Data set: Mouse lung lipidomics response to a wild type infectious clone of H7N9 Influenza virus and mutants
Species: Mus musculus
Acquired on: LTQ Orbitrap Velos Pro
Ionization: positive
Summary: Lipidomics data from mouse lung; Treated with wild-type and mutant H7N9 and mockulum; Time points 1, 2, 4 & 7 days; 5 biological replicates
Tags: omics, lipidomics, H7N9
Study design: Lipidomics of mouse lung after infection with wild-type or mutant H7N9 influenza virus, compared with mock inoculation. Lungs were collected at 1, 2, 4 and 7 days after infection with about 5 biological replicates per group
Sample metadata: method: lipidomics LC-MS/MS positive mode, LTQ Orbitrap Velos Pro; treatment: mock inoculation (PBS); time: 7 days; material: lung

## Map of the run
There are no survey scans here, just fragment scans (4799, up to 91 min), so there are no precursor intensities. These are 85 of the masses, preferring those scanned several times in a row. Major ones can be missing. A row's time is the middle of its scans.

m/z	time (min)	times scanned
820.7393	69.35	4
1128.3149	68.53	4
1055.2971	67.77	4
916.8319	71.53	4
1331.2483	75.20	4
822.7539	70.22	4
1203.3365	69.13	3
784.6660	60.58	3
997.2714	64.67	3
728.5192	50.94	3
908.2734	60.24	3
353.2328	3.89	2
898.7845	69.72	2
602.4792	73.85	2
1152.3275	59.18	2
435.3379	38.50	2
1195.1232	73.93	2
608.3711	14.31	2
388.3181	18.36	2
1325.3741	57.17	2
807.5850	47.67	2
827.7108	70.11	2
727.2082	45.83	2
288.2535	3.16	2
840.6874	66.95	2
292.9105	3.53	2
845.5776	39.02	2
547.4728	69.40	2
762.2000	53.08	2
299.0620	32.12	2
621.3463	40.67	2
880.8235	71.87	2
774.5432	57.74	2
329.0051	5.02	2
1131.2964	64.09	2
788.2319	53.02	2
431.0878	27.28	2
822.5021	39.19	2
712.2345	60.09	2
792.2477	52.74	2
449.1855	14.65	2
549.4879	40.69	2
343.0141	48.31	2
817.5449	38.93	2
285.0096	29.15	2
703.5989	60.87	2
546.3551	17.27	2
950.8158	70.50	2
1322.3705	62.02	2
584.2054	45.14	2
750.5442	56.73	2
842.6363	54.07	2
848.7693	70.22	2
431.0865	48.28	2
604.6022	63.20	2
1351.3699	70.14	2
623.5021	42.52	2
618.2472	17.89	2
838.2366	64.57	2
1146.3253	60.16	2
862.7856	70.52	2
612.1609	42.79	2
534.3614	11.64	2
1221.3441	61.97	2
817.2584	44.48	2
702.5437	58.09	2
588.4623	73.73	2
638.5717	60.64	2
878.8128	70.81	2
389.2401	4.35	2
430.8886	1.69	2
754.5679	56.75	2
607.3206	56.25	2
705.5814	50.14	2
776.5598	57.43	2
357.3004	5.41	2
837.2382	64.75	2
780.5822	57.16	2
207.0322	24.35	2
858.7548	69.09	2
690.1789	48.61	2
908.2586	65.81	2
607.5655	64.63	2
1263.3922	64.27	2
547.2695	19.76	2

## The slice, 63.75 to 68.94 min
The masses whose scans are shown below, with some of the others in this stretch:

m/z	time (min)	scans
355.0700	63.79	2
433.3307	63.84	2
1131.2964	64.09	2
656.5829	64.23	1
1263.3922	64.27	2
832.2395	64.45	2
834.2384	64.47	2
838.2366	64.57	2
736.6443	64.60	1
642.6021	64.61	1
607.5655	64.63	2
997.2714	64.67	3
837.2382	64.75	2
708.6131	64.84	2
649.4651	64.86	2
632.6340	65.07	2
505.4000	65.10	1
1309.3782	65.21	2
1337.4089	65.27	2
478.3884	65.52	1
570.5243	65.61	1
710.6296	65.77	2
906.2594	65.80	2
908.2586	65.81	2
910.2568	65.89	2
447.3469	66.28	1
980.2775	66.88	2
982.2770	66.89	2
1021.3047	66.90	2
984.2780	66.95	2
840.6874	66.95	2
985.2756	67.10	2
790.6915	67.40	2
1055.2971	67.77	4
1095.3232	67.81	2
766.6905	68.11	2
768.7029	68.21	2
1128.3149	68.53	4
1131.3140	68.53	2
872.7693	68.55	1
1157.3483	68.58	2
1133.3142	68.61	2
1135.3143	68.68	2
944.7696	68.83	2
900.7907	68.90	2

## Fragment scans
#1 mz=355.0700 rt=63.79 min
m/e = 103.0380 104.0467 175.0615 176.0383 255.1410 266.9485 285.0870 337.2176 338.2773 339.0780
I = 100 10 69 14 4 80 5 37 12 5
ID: Likely siloxane background ion. A better scan would help confirm this.

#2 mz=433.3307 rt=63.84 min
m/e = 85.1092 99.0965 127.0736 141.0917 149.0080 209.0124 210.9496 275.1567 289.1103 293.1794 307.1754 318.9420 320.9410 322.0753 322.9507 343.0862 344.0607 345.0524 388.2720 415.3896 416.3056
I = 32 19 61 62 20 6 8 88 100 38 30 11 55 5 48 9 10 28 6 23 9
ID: Best ion formula, uncertain: C27H45O4+. Some main peaks are unassigned, so the spectrum may be mixed.

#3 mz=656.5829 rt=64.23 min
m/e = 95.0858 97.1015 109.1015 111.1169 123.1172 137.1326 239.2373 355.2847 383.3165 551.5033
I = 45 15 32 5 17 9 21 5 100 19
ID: Best ion formula, uncertain: C39H78NO6+. A better scan would help confirm this.
Peak assignments: 551.5033 C35H67O4+ (loss of C4H11NO2); 383.3165 C23H43O4+; 355.2847 C21H39O4+; 239.2373 C16H31O+; 137.1326 C10H17+; 123.1172 C9H15+; 111.1169 C8H15+; 109.1015 C8H13+; 97.1015 C7H13+; 95.0858 C7H11+

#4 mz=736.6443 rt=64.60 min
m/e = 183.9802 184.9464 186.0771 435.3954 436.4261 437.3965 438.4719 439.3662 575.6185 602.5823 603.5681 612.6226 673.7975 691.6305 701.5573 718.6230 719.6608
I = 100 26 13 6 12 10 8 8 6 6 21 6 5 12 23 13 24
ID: Best ion formula, uncertain: C45H86NO6+. A better scan would help confirm this. Some main peaks are unassigned, so the spectrum may be mixed.

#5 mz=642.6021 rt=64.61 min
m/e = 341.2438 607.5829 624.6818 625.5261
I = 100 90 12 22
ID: Best ion formula, uncertain: C39H80NO5+. Some main peaks are unassigned, so the spectrum may be mixed.

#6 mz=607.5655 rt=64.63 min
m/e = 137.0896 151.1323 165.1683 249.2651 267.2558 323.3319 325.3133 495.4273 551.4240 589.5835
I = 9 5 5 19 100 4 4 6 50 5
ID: Best ion formula, uncertain: C39H75O4+.

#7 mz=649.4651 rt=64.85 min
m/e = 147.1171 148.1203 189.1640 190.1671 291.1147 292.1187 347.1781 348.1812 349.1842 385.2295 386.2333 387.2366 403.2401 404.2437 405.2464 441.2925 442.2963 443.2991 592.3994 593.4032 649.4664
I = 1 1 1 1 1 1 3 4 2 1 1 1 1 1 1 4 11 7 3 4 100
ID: Losses from the precursor: C4H8 to 593.4032. Fragments with one fitting formula: 147.1171 C11H15+.

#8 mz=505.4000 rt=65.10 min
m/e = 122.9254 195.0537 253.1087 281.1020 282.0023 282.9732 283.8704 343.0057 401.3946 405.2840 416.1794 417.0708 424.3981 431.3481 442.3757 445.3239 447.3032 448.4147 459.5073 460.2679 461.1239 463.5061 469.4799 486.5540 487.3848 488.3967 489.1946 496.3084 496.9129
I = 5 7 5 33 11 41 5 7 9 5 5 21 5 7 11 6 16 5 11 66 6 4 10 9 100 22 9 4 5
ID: Best ion formula, uncertain: C30H53N2O4+.

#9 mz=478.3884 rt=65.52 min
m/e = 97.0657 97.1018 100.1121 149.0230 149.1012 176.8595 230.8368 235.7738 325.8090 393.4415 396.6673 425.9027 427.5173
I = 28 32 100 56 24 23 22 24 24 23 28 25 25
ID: Best ion formula, uncertain: C29H52NO4+. Another ion of the same compound would help confirm this.

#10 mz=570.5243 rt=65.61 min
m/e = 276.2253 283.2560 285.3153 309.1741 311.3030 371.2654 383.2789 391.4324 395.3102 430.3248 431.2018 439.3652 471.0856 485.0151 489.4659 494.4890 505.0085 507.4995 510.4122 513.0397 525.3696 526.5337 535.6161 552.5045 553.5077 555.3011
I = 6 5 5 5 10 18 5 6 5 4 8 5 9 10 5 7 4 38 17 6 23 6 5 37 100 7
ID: Best ion formula, uncertain: C38H68NO2+. Some main peaks are unassigned, so the spectrum may be mixed.

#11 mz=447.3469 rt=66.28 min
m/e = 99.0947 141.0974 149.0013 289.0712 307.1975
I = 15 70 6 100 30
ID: Best ion formula, uncertain: C28H47O4+. Some main peaks are unassigned, so the spectrum may be mixed.

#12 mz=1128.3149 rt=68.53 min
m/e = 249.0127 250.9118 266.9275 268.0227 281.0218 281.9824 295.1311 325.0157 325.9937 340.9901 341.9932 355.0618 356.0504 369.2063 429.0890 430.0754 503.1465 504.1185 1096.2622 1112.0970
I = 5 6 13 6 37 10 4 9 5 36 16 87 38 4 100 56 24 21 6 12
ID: Likely siloxane background ion. A better scan would help confirm this.

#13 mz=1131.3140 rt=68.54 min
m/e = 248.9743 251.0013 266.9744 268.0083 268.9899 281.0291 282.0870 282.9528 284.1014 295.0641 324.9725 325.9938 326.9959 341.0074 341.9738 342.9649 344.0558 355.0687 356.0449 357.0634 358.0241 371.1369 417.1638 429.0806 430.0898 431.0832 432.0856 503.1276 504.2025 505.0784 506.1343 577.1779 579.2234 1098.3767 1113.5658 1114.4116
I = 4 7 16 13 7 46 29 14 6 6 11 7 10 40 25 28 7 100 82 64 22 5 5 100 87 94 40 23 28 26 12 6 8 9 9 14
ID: Likely siloxane background ion. A better scan would help confirm this.

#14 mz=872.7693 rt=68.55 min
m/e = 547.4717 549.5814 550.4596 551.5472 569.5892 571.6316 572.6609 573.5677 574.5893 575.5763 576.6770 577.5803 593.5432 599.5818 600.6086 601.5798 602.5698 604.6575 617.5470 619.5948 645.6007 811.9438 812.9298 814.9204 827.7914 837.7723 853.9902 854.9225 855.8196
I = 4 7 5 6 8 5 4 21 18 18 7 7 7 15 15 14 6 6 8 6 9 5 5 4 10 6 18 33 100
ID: Best ion formula, uncertain: C55H102NO6+.

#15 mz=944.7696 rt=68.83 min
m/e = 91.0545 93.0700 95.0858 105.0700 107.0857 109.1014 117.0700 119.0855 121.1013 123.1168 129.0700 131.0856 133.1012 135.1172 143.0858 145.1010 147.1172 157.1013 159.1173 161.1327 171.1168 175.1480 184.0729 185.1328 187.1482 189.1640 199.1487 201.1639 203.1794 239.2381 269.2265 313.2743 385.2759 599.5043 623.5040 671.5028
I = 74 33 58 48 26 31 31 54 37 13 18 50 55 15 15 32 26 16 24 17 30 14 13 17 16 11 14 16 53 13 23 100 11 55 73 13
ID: triacylglycerol; TG 58:10; C61H98O6; [M+NH4]+.
Peak assignments: 671.5028 C45H67O4+; 623.5040 C41H67O4+; 599.5043 C39H67O4+; 385.2759 C25H37O3+; 313.2743 C19H37O3+; 269.2265 C20H29+; 239.2381 C16H31O+; 203.1794 C15H23+; 201.1639 C15H21+; 199.1487 C15H19+; 189.1640 C14H21+; 187.1482 C14H19+; 185.1328 C14H17+; 175.1480 C13H19+; 171.1168 C13H15+; 161.1327 C12H17+; 159.1173 C12H15+; 157.1013 C12H13+; 147.1172 C11H15+; 145.1010 C11H13+; 143.0858 C11H11+; 135.1172 C10H15+; 133.1012 C10H13+; 131.0856 C10H11+; 129.0700 C10H9+; 123.1168 C9H15+; 121.1013 C9H13+; 119.0855 C9H11+; 117.0700 C9H9+; 109.1014 C8H13+; 107.0857 C8H11+; 105.0700 C8H9+; 95.0858 C7H11+; 93.0700 C7H9+; 91.0545 C7H7+

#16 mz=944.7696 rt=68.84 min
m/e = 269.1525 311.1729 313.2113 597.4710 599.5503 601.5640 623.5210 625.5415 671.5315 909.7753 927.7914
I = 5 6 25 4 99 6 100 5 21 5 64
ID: Best ion formula, uncertain: C61H102NO6+. Likely class: Glycerolipids.
Peak assignments: 625.5415 C38H73O6+; 623.5210 C45H67O+

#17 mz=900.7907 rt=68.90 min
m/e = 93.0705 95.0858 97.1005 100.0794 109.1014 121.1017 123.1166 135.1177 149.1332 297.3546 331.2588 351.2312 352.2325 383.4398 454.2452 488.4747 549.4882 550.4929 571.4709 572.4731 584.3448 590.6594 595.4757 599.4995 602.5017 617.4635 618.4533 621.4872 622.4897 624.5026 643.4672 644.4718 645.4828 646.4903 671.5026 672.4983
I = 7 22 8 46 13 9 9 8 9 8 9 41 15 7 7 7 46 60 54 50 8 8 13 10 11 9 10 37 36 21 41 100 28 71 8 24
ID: Best ion formula, uncertain: C57H104NO6+. The selected precursor is its M+2 isotope peak.

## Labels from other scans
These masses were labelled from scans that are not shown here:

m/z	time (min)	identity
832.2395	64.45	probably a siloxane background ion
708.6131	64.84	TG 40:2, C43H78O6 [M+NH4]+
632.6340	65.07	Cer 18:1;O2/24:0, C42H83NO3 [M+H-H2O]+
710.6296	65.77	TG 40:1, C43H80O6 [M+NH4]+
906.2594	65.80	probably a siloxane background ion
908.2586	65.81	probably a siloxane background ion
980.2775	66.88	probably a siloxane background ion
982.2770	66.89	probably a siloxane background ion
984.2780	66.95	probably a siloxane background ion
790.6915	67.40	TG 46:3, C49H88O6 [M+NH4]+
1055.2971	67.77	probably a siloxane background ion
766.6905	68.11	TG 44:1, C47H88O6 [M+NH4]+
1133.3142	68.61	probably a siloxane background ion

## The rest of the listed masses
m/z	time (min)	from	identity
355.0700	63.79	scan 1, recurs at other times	probably a siloxane background ion (perhaps background, or a peak's tail)
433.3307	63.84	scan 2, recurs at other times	tentatively C27H45O4+ (the spectrum may be mixed) (perhaps background, or a peak's tail)
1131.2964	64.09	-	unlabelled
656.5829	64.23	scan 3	tentatively C39H78NO6+
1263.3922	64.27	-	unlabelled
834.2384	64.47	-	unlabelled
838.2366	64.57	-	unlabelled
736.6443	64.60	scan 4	tentatively C45H86NO6+ (the spectrum may be mixed)
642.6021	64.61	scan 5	tentatively C39H80NO5+ (the spectrum may be mixed)
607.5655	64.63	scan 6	tentatively C39H75O4+
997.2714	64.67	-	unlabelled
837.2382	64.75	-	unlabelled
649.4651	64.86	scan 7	unlabelled
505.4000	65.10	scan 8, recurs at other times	tentatively C30H53N2O4+ (perhaps background, or a peak's tail)
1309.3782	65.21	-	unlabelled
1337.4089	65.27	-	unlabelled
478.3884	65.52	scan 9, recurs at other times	tentatively C29H52NO4+ (perhaps background, or a peak's tail)
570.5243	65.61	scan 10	tentatively C38H68NO2+ (the spectrum may be mixed)
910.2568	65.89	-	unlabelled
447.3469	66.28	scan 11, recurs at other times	tentatively C28H47O4+ (the spectrum may be mixed) (perhaps background, or a peak's tail)
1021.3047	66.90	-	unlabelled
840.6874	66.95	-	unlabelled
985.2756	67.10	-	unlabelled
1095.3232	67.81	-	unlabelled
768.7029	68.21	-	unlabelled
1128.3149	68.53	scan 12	probably a siloxane background ion
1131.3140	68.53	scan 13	probably a siloxane background ion
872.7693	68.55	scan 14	tentatively C55H102NO6+
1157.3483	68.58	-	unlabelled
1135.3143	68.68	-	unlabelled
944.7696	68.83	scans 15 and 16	TG 58:10, C61H98O6 [M+NH4]+
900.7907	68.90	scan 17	perhaps an isotope peak of C57H104NO6+